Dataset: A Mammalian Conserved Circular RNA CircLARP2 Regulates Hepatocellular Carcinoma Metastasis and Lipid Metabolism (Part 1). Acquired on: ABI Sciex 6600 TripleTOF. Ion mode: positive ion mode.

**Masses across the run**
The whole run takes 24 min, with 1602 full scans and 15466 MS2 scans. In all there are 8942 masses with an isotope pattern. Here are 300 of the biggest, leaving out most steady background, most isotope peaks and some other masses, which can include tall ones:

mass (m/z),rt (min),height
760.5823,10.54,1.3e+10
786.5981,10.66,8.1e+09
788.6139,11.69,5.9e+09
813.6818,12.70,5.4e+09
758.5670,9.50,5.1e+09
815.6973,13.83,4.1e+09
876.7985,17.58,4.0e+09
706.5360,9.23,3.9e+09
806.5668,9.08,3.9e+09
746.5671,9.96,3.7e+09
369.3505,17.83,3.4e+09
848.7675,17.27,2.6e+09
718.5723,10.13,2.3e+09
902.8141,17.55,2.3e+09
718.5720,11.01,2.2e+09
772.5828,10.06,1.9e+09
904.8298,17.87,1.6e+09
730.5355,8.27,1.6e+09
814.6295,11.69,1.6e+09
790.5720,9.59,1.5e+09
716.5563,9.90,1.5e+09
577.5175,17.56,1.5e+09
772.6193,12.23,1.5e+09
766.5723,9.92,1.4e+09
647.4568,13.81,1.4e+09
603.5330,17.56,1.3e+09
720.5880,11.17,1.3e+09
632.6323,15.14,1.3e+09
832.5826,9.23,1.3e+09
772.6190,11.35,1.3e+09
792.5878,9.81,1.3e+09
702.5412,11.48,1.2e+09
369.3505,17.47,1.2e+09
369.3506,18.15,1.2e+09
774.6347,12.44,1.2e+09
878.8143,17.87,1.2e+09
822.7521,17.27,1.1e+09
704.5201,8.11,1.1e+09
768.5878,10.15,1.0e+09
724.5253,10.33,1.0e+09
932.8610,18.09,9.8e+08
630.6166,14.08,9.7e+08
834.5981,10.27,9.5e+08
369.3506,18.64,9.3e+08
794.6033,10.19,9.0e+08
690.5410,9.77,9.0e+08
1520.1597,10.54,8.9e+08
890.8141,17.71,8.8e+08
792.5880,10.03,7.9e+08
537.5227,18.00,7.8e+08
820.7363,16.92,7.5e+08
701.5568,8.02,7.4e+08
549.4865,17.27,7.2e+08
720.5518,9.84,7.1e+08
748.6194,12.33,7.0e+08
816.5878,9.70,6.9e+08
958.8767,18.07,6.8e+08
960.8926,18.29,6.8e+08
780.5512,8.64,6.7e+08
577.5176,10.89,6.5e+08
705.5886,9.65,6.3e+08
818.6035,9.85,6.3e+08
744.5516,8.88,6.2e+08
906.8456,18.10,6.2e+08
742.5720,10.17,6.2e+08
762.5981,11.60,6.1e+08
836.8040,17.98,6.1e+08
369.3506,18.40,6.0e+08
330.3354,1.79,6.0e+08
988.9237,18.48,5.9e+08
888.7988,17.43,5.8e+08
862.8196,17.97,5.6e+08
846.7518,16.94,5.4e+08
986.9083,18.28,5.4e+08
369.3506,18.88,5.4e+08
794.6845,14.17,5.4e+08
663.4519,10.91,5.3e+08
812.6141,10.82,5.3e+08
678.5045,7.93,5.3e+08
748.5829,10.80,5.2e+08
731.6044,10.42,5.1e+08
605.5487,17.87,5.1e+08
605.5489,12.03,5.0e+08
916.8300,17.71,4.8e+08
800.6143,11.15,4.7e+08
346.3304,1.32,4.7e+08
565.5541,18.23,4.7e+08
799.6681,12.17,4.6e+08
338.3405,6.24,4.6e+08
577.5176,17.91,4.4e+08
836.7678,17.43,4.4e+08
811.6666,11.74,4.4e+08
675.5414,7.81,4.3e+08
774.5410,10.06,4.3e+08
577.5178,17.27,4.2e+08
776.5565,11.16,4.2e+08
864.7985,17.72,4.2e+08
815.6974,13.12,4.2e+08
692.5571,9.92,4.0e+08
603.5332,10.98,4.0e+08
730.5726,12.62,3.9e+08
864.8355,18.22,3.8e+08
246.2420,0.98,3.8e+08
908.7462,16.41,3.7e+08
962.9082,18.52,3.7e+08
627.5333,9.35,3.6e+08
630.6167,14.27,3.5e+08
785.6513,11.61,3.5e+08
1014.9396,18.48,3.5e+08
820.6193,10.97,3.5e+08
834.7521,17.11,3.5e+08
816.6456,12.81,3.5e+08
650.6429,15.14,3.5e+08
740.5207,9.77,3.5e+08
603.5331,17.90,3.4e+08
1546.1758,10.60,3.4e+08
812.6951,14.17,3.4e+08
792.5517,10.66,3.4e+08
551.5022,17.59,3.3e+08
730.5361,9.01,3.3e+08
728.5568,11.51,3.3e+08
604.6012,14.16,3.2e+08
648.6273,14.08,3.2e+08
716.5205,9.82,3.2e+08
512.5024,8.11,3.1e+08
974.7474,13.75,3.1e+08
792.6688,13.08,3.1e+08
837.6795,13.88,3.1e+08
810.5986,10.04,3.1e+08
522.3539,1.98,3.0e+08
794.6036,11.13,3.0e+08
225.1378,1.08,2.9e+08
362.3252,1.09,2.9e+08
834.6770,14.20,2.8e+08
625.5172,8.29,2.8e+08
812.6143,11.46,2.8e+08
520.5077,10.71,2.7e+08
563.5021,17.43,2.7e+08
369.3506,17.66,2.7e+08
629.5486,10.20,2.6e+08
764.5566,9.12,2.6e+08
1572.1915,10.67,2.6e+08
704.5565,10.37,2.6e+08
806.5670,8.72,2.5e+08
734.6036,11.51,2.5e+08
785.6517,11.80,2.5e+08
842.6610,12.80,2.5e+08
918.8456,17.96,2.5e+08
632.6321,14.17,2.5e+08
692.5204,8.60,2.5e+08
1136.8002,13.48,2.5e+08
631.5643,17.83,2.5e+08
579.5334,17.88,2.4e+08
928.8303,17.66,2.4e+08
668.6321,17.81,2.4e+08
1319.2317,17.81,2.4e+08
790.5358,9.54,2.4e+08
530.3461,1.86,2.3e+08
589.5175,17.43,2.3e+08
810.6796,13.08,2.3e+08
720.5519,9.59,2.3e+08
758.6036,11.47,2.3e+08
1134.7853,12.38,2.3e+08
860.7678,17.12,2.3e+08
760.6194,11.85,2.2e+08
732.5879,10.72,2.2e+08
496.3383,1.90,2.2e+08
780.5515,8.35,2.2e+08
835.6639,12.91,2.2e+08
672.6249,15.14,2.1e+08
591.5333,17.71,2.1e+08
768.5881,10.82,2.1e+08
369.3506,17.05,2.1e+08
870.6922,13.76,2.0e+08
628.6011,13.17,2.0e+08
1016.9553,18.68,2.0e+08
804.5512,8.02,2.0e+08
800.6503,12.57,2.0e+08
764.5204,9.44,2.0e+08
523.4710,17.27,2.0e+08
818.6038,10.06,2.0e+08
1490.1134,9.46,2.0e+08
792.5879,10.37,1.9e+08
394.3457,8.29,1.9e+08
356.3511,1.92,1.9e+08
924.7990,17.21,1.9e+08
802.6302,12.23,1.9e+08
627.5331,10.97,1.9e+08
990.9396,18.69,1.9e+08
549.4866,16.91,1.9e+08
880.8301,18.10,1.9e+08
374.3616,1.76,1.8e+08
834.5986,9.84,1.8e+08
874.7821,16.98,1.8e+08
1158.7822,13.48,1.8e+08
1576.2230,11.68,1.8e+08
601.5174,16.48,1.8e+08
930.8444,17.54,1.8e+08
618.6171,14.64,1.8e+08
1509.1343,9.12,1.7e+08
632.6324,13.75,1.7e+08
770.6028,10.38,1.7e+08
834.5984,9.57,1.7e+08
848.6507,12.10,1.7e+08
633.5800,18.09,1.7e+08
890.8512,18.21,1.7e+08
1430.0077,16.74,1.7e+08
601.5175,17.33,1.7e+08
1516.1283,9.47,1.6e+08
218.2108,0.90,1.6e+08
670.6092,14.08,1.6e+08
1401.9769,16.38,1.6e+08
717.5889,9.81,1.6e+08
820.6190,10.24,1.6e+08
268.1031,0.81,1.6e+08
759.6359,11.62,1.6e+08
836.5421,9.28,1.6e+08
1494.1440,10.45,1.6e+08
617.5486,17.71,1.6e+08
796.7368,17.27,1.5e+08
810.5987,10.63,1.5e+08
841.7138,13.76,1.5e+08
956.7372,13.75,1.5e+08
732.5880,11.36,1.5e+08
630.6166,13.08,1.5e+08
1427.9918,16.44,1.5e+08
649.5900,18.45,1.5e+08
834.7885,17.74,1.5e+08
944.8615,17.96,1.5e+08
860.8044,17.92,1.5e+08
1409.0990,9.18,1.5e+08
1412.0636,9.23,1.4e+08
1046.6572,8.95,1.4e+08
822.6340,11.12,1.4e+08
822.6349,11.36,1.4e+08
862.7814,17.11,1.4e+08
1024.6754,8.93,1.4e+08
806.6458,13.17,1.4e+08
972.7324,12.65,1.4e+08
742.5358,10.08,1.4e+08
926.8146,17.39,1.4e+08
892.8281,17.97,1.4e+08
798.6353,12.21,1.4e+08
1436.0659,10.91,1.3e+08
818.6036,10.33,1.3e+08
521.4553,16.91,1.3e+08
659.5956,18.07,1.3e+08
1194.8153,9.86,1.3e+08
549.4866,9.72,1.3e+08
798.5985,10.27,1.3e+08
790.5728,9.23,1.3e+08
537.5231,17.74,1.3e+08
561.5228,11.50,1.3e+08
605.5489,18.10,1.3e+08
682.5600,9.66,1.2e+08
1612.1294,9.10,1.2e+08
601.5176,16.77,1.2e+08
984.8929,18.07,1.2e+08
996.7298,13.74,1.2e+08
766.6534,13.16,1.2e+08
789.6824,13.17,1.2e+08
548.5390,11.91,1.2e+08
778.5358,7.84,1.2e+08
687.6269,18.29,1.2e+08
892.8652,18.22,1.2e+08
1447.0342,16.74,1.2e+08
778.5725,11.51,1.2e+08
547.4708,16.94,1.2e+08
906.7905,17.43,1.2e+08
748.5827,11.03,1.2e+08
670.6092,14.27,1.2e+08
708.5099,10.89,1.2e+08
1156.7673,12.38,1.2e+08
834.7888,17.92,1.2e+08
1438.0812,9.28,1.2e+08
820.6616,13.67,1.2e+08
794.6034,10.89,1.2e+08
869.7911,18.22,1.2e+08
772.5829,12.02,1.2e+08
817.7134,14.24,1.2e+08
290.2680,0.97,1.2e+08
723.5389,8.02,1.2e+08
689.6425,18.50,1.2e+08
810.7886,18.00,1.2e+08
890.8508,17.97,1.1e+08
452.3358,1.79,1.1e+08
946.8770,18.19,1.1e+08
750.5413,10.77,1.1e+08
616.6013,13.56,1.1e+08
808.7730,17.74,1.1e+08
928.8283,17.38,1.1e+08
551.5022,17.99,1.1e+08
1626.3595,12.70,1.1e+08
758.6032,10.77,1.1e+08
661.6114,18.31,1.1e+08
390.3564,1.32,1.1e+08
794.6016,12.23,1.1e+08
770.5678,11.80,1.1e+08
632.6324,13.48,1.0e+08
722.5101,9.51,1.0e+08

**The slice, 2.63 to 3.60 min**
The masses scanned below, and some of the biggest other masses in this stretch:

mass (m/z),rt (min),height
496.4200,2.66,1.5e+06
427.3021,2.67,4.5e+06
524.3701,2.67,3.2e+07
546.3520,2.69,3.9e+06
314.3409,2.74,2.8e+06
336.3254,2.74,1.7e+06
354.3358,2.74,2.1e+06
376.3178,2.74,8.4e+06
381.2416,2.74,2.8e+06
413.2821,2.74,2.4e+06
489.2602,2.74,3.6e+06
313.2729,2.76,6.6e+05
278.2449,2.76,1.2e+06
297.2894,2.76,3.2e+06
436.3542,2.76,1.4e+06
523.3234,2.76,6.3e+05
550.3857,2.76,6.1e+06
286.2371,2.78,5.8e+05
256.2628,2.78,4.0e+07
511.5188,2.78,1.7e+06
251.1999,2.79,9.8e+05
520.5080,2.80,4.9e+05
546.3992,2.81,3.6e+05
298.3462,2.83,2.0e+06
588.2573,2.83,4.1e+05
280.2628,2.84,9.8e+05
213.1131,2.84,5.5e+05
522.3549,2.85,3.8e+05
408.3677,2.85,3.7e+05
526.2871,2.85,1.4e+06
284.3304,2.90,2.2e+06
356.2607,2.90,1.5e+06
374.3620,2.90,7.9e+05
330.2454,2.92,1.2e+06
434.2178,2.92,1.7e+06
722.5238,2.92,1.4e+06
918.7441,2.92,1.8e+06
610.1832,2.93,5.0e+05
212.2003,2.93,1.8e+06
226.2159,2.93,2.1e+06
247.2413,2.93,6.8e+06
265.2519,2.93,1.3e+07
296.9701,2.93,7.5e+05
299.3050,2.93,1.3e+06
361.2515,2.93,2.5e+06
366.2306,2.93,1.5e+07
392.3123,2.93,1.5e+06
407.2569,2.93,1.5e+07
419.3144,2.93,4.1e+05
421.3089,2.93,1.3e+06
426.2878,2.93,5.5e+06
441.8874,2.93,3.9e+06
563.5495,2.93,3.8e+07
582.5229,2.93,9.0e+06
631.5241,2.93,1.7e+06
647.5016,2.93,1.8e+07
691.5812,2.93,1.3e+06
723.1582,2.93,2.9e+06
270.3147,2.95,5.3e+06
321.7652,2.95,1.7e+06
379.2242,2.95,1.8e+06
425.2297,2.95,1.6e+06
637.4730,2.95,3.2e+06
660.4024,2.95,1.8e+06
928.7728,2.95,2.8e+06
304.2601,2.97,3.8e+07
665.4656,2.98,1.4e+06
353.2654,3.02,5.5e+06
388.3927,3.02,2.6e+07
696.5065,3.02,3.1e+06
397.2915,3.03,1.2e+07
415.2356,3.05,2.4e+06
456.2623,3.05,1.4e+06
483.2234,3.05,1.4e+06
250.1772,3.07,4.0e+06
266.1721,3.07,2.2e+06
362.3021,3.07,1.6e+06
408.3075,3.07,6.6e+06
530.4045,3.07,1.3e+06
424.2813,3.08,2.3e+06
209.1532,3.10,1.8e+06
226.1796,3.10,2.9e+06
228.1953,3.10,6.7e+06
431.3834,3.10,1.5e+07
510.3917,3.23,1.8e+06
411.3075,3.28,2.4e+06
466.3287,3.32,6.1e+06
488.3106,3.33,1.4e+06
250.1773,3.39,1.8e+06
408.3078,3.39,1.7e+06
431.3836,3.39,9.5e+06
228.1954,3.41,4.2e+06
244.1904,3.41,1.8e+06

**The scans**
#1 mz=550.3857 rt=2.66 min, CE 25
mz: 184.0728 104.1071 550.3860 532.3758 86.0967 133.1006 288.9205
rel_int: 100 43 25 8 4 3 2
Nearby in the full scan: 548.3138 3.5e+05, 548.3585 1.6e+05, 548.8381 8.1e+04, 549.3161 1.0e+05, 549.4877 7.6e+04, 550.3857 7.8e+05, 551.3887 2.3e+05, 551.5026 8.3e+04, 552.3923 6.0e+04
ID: Lipid: LPC 20:1 (C28H56NO7P, [M+H]+).

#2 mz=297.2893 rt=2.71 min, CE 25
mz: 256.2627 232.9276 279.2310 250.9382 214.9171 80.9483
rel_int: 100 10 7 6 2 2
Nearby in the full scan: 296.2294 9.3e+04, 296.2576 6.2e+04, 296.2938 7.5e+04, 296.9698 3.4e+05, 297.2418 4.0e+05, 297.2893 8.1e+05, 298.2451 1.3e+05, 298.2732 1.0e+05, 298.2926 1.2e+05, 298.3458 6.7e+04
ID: Tentative composition C18H37N2O+. Estimated probability 0.72. The spectrum may be mixed.

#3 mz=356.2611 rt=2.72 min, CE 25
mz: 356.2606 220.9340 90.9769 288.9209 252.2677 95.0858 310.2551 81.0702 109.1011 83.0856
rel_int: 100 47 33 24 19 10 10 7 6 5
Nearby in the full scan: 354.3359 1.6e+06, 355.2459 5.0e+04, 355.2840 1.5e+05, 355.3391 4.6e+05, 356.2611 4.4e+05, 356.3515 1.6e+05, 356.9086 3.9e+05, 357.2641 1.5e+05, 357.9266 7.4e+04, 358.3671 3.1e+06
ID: Small ions: 109.1011 C8H13+, 95.0858 C7H11+, 83.0856 C6H11+, 81.0702 C6H9+.

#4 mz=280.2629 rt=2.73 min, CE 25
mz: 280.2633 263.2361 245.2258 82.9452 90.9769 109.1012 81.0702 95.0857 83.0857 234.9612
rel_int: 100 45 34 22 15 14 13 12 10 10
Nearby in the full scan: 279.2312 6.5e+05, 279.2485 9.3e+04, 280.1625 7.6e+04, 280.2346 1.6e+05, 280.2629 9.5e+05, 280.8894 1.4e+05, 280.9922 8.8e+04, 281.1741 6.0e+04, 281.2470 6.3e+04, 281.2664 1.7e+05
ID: A weak lead: FA 18:2 amide, C18H33NO, [M+H]+. Estimated probability 0.56.

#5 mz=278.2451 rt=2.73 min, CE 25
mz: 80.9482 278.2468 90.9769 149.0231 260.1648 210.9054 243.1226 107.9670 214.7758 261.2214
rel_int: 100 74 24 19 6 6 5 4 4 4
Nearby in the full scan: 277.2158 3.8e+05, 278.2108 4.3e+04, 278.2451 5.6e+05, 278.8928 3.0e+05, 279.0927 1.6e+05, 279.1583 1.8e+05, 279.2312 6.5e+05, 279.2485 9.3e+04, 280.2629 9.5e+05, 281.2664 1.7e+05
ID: Composition C16H33NNaO+; not identified further. This ion alone may not settle the call.

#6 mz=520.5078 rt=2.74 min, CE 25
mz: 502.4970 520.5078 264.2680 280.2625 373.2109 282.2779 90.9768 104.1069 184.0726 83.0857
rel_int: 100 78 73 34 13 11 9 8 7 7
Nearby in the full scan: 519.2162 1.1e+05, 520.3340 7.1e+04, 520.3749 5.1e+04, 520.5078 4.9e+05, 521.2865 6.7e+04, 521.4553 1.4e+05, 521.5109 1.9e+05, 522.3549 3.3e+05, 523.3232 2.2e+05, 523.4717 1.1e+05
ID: The fragments point to ceramide: Cer 18:1;O2/16:0, C34H67NO3, [M+H-H2O]+.

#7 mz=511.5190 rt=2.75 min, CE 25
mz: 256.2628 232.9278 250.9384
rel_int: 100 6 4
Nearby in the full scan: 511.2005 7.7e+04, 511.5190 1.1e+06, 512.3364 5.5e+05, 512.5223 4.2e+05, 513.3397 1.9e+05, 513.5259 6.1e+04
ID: Comes out with scan 5, and the two masses fit one molecule, C16H33NO, as [M+Na]+ there and [2M+H]+ here. That would make the ion C32H67N2O2+.

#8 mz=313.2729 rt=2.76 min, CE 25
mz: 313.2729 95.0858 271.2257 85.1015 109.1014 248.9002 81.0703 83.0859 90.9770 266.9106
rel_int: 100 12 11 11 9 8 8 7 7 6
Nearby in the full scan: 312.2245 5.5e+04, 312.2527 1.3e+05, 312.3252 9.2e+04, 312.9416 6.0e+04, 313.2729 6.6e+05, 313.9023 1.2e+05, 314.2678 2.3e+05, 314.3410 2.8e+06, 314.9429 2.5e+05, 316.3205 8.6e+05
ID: Composition C19H37O3+; not identified further. Possibly formed in the source. Estimated probability 1.00.

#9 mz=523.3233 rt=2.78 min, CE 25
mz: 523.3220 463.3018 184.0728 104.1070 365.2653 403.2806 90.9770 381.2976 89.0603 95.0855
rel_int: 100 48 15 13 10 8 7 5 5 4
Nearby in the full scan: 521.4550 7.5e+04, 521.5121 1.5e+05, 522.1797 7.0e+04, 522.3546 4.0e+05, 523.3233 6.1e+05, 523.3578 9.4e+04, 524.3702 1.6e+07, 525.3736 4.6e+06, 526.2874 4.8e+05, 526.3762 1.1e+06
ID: Small ions: 104.1070 C5H14NO+, 95.0855 C7H11+, 89.0603 C4H9O2+. Possible markers: 104.1070 (choline).

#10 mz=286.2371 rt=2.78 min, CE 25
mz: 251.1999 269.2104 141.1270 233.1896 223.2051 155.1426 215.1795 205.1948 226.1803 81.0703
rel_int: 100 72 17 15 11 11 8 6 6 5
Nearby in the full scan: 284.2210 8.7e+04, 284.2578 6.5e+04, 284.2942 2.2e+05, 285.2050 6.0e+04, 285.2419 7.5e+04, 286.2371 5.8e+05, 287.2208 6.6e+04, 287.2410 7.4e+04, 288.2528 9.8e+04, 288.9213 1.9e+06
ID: Likely formula C16H28O3 ([M+NH4]+, ion C16H32NO3+). Estimated probability 0.85.

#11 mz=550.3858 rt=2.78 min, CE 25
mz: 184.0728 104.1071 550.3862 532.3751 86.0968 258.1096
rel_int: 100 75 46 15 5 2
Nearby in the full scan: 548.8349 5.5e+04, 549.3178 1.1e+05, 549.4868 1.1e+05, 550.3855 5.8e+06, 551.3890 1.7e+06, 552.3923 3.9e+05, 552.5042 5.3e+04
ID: Lipid: LPC 20:1 (C28H56NO7P, [M+H]+).

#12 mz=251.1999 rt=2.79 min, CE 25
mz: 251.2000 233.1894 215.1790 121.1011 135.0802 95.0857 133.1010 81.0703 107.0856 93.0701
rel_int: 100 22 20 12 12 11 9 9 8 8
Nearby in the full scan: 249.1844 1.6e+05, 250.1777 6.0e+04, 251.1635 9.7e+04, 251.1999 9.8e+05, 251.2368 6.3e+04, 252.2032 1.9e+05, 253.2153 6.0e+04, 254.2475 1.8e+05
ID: Composition C16H27O2+; not identified further. Estimated probability 1.00.

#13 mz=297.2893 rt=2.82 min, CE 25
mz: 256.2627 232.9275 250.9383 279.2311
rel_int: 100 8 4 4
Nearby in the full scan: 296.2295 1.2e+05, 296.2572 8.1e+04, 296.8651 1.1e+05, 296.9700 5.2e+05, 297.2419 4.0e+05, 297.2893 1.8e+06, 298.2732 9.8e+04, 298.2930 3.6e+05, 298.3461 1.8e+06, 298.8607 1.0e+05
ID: Tentative composition C18H37N2O+. Estimated probability 0.72.

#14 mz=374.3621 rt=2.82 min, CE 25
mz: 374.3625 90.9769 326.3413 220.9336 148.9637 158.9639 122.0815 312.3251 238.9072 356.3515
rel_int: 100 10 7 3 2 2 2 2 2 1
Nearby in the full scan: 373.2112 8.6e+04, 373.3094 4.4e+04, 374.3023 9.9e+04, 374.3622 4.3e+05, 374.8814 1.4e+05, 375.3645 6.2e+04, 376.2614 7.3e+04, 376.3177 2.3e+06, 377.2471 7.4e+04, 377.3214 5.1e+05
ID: Composition C22H48NO3+; not identified further. A better scan would help confirm this.

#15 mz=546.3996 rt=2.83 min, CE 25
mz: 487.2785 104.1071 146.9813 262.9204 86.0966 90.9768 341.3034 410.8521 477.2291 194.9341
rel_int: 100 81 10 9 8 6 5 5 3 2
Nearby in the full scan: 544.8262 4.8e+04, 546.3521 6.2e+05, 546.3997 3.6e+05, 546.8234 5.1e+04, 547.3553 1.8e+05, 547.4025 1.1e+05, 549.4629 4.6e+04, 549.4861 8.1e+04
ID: Small ions: 104.1071 C5H14NO+, 86.0966 C5H12N+. Possible markers: 104.1071 (choline). The spectrum may be mixed.

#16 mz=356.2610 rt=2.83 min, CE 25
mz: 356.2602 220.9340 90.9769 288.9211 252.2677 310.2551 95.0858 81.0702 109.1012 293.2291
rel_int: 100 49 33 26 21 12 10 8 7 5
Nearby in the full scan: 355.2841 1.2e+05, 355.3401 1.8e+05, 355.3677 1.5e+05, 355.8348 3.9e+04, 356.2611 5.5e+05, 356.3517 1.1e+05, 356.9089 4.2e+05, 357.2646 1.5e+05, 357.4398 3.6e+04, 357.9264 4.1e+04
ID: Small ions: 109.1012 C8H13+, 95.0858 C7H11+, 81.0702 C6H9+.

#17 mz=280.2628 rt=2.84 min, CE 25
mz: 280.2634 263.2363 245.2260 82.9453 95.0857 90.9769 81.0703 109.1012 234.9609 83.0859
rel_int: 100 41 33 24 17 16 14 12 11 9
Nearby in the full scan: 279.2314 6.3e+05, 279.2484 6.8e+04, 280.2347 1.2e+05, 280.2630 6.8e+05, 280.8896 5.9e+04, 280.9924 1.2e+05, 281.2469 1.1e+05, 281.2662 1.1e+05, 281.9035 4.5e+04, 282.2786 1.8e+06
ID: Composition C18H34NO+; not identified further. Possibly formed in the source. Estimated probability 0.98.

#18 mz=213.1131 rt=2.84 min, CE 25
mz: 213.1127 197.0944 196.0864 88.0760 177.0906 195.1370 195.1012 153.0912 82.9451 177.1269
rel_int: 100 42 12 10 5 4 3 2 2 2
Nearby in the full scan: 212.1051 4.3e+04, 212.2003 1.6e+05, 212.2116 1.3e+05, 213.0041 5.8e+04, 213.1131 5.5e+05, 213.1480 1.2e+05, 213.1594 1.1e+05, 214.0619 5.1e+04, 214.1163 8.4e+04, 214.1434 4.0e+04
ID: Likely formula C12H12N4 ([M+H]+, ion C12H13N4+). Estimated probability 0.86.
Chance of each structure for C12H12N4 [M+H]+: 0.13 carbazole-3,6,9-triamine, Nc1ccc2c(c1)c1cc(N)ccc1n2N; 0.10 carbazole-2,7,9-triamine, Nc1ccc2c3ccc(N)cc3n(N)c2c1; 0.05 5,10-dihydrophenazine-2,8-diamine, Nc1ccc2c(c1)Nc1cc(N)ccc1N2; 0.05 biphenylene-2,3,6,7-tetramine, Nc1cc2c(cc1N)-c1cc(N)c(N)cc1-2; 0.67 not listed

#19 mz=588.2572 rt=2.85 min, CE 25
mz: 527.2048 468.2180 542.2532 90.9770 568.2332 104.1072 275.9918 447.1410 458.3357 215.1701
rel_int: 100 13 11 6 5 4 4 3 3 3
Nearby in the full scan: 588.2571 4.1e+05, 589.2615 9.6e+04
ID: Formula candidates: C26H42N3O10S+, score 0.09. Losses from the precursor: CH2O2 to 542.2532.

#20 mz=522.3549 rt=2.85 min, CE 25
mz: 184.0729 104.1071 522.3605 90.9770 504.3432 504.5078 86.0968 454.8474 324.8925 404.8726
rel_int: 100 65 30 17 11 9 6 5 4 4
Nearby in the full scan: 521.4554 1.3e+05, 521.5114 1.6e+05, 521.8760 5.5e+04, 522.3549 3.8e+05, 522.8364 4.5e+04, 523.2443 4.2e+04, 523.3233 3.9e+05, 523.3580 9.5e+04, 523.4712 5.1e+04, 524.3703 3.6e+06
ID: LPC 18:1, C26H52NO7P, [M+H]+; lysophosphatidylcholine by its class-specific fragments.

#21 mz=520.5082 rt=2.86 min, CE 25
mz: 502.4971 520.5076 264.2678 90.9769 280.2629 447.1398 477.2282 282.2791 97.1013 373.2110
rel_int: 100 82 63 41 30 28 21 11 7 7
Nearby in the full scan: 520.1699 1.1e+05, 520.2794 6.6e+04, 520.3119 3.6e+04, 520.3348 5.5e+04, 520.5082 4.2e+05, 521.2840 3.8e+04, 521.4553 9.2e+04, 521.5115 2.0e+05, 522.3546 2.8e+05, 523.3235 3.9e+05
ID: Composition C34H66NO2+; not identified further. Estimated probability 0.91.

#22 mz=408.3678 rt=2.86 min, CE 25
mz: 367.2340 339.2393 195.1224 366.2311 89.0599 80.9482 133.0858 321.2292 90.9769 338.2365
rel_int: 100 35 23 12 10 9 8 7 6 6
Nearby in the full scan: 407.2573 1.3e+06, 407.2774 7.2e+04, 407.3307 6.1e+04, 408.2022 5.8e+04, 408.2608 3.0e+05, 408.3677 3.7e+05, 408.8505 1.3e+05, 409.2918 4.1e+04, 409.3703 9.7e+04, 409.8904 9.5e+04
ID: Tentative composition C22H50NO5+. A better scan would help confirm this. Much of the strong signal is not assigned to this ion. The spectrum may be mixed.

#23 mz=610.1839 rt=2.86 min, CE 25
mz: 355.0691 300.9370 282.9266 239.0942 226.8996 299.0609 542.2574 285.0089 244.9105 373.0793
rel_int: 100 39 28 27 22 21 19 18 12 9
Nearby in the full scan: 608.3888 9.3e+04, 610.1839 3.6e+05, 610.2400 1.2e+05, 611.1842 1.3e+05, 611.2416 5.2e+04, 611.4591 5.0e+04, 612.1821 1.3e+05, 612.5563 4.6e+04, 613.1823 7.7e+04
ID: Likely siloxane background ion. A better scan would help confirm this. Estimated probability 0.93.

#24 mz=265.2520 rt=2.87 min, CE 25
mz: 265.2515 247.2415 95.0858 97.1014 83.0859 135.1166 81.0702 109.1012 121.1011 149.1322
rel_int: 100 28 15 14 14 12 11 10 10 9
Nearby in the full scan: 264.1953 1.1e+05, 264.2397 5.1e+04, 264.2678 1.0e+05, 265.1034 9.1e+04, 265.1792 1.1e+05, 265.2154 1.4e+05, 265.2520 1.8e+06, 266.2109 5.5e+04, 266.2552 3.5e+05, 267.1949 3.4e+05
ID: Composition C18H33O+; not identified further. Estimated probability 1.00. Class: Fatty Acyls.

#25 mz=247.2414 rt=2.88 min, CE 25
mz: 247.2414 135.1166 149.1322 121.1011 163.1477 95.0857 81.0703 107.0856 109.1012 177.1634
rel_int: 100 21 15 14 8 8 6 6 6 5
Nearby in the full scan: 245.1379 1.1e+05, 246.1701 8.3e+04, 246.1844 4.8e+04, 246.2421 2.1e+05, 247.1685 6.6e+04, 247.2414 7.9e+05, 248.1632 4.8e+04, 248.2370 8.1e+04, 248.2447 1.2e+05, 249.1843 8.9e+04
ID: Comes out with scan 24, whose fragments include this mass, so it may be a piece formed before the scan. From this scan alone: Composition C18H31+; not identified further. Estimated probability 1.00.

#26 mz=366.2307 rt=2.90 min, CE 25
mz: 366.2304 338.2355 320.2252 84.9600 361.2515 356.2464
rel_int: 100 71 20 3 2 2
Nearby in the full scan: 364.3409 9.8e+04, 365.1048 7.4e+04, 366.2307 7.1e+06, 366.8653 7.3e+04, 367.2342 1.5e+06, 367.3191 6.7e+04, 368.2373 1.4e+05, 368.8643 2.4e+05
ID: Formula candidates: C17H36NO5S+, score 0.09. Losses from the precursor: CH2O2 to 320.2252.

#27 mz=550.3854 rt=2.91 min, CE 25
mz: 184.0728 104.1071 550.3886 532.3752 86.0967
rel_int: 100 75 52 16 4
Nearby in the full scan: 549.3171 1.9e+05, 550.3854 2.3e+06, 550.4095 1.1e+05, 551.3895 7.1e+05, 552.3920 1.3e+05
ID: Level 3: LPC 20:1 | C28H56NO7P | [M+H]+.

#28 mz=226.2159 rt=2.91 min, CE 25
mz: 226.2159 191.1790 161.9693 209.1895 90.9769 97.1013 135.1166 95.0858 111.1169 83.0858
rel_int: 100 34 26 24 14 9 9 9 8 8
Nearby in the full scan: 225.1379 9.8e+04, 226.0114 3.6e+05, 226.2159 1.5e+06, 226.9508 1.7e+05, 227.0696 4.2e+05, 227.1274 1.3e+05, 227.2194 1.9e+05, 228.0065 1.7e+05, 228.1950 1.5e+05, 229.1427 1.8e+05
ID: Tentative composition C14H28NO+. Estimated probability 0.88.

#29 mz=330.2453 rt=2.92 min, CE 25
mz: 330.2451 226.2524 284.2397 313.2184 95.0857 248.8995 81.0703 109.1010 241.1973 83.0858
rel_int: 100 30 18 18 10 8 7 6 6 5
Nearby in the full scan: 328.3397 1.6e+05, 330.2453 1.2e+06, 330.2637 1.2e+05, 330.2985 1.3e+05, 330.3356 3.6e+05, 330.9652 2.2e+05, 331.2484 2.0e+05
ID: Likely formula C18H35NO2S ([M+H]+, ion C18H36NO2S+). Estimated probability 0.92.
Chance of each structure for C18H35NO2S [M+H]+: 0.20 CCCCCCCCCCCCCCC1NC(C(=O)O)CS1 (in silico); 0.80 not listed

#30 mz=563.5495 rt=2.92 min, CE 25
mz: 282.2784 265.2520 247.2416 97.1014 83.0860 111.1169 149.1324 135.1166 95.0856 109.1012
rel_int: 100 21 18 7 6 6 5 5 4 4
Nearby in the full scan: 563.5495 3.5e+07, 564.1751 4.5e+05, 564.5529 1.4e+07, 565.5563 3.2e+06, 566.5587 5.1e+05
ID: Composition C36H71N2O2+; not identified further. Estimated probability 1.00. Class: Fatty Acyls.

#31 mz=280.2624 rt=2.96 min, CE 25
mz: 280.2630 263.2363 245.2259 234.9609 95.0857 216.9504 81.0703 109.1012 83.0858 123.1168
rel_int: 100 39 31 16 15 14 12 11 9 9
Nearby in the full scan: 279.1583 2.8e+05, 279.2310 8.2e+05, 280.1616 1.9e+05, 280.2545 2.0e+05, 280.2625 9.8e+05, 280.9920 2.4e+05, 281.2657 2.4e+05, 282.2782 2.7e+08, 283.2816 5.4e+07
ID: Composition C18H34NO+; not identified further. Possibly formed in the source. Estimated probability 0.97.

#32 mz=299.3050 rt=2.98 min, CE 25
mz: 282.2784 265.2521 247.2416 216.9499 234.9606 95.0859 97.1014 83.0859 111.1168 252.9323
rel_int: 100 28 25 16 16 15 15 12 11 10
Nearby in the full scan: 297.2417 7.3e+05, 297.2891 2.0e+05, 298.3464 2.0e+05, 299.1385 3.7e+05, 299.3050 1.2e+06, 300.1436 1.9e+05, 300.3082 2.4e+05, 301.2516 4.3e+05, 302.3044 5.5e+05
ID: Composition C18H39N2O+; not identified further. Estimated probability 0.97.

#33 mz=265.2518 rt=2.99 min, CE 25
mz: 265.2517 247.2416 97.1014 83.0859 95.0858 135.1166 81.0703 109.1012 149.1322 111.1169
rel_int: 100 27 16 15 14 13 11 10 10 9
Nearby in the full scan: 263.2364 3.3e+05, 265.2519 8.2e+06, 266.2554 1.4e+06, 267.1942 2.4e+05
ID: Comes out with scan 30, whose fragments include this mass, so it may be a piece broken off in the ion source. Without that clue: Composition C18H33O+; not identified further. Estimated probability 1.00. Class: Fatty Acyls.

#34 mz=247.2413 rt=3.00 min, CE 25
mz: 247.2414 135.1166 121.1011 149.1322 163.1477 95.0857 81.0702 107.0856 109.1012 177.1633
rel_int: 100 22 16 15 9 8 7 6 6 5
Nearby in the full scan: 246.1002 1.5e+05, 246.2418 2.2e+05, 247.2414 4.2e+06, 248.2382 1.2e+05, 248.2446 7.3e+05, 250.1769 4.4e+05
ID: Elutes with scan 24, which has this ion among its fragments, so it may be a piece formed before the scan. From this scan alone: Composition C18H31+; not identified further. Estimated probability 1.00.

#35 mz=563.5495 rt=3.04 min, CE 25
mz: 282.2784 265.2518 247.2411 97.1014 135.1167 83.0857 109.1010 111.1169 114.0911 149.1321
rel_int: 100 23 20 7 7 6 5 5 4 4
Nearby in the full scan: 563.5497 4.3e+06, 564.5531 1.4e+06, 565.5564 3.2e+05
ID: Comes out with scan 32, and together they fit one molecule, C18H35NO, as [M+NH4]+ there and [2M+H]+ here. That would make the ion C36H71N2O2+.

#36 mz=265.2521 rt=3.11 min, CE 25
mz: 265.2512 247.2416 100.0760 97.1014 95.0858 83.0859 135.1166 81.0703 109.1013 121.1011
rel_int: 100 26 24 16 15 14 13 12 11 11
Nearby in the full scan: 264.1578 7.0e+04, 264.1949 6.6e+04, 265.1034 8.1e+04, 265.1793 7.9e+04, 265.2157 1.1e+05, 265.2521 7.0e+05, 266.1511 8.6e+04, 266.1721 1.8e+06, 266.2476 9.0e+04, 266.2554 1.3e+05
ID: Comes out with scan 30, whose fragments include this mass, so it may be a piece broken off in the ion source. From this scan alone: Composition C18H33O+; not identified further. Estimated probability 1.00.

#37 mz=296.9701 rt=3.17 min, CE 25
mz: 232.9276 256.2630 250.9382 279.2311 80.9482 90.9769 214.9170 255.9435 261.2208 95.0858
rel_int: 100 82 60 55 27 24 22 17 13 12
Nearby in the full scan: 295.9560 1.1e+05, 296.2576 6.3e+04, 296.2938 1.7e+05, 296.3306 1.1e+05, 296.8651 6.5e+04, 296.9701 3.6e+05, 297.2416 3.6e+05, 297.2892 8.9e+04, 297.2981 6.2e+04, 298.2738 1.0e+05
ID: Small ions: 95.0858 C7H11+. The spectrum may be mixed.

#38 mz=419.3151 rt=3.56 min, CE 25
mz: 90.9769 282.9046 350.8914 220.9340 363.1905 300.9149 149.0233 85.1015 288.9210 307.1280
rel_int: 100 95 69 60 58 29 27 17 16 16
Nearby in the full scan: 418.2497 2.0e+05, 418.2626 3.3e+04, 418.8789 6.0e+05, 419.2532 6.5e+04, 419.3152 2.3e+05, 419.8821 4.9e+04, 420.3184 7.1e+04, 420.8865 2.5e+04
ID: Composition C26H43O4+; not identified further. Much of the strong signal is not assigned to this ion. The spectrum may be mixed.

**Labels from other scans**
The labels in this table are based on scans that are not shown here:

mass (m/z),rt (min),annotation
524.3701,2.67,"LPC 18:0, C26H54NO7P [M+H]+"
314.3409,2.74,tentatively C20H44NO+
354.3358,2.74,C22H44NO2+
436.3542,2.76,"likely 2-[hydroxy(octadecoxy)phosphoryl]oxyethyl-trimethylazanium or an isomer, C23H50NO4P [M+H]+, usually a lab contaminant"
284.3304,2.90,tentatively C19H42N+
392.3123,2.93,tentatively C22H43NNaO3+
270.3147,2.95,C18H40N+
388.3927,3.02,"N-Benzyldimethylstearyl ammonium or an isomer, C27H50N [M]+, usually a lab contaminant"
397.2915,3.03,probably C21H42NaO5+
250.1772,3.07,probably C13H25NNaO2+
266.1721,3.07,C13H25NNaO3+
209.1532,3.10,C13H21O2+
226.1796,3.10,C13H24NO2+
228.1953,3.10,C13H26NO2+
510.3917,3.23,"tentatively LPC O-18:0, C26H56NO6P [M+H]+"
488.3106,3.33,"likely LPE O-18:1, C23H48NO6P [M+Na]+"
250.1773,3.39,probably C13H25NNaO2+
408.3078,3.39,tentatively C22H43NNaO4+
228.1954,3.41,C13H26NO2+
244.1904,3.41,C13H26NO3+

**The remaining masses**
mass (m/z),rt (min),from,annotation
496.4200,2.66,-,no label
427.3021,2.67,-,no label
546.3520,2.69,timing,probably [M+Na]+ of the molecule that gives 524.3701 (LPC 18:0)
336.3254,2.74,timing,probably [M+H-H2O]+ of the molecule that gives 354.3358 (C22H43NO2)
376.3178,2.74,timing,probably [M+Na]+ of the molecule that gives 354.3358 (C22H43NO2)
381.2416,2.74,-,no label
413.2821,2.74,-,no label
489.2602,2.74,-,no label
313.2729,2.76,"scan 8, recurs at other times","C19H37O3+ (perhaps background, or a peak's tail)"
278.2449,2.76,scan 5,"probably C16H33NNaO+, which with 256.2628 and 511.5188 fits [M+Na]+ of C16H33NO"
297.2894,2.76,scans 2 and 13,tentatively C18H37N2O+ (the spectrum may be mixed)
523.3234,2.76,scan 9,no label
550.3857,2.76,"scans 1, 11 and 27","LPC 20:1, C28H56NO7P [M+H]+"
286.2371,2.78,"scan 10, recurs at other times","probably C16H28O3 [M+NH4]+ (perhaps background, or a peak's tail)"
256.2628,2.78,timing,probably [M+H]+ of the molecule that gives 278.2449 (C16H33NO)
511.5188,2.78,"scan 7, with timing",probably [2M+H]+ of the molecule that gives 278.2449 (C16H33NO)
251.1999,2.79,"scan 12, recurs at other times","C16H27O2+ (perhaps background, or a peak's tail)"
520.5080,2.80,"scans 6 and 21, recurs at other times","Cer 18:1;O2/16:0, C34H67NO3 [M+H-H2O]+ (perhaps background, or a peak's tail)"
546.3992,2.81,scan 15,no label
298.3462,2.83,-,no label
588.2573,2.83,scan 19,no label
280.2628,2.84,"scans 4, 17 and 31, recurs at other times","tentatively FA 18:2 amide, C18H33NO [M+H]+ (perhaps background, or a peak's tail)"
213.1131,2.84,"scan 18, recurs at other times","probably C12H12N4 [M+H]+ (perhaps background, or a peak's tail)"
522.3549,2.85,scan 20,"LPC 18:1, C26H52NO7P [M+H]+"
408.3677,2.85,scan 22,tentatively C22H50NO5+ (the spectrum may be mixed)
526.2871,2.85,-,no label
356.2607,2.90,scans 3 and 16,no label
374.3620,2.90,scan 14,probably C22H48NO3+
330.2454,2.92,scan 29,probably C18H35NO2S [M+H]+
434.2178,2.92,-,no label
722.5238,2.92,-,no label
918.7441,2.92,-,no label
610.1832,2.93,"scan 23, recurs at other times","probably a siloxane background ion (perhaps background, or a peak's tail)"
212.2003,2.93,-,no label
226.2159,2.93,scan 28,tentatively C14H28NO+
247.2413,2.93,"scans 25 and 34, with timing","C18H31+, probably an in-source fragment of the molecule that gives 563.5495 (C36H71N2O2+)"
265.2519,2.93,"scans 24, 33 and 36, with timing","C18H33O+, probably an in-source fragment of the molecule that gives 563.5495 (C36H71N2O2+)"
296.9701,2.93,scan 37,no label
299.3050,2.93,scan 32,"C18H39N2O+, which with 304.2601 and 563.5495 fits [M+NH4]+ of C18H35NO"
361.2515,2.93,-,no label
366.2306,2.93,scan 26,no label
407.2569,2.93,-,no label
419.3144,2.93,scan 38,probably C26H43O4+ (the spectrum may be mixed)
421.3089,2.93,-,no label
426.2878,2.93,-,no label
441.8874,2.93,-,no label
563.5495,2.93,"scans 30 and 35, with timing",probably [2M+H]+ of the molecule that gives 299.3050 (C18H35NO)
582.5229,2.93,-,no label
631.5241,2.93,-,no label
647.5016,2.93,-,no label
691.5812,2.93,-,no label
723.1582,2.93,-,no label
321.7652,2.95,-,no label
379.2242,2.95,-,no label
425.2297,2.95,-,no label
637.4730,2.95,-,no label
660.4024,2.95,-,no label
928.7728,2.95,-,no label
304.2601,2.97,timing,probably [M+Na]+ of the molecule that gives 299.3050 (C18H35NO)
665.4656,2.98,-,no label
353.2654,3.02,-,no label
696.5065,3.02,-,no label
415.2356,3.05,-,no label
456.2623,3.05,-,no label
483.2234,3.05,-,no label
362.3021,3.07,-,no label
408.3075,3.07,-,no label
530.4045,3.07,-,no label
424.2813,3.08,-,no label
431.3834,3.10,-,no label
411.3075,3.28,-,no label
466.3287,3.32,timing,probably [M+H]+ of the molecule that gives 488.3106 (likely LPE O-18:1)
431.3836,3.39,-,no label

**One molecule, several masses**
- At 2.67 min, 2 masses probably come from one molecule, LPC 18:0 (C26H54NO7P): 524.3701 [M+H]+ and 546.3520 [M+Na]+.
- At 2.74 min, 3 masses probably come from one molecule, C22H43NO2: 354.3358 [M+H]+, 376.3178 [M+Na]+ and 336.3254 [M+H-H2O]+.
- At 2.76 min, 3 masses probably come from one molecule, C16H33NO: 278.2449 [M+Na]+, 256.2628 [M+H]+ and 511.5188 [2M+H]+.
- At 2.93 min, 3 masses probably come from one molecule, C18H35NO: 299.3050 [M+NH4]+, 304.2601 [M+Na]+ and 563.5495 [2M+H]+.
- At 3.33 min, 2 masses probably come from one molecule, likely LPE O-18:1 (C23H48NO6P): 488.3106 [M+Na]+ and 466.3287 [M+H]+.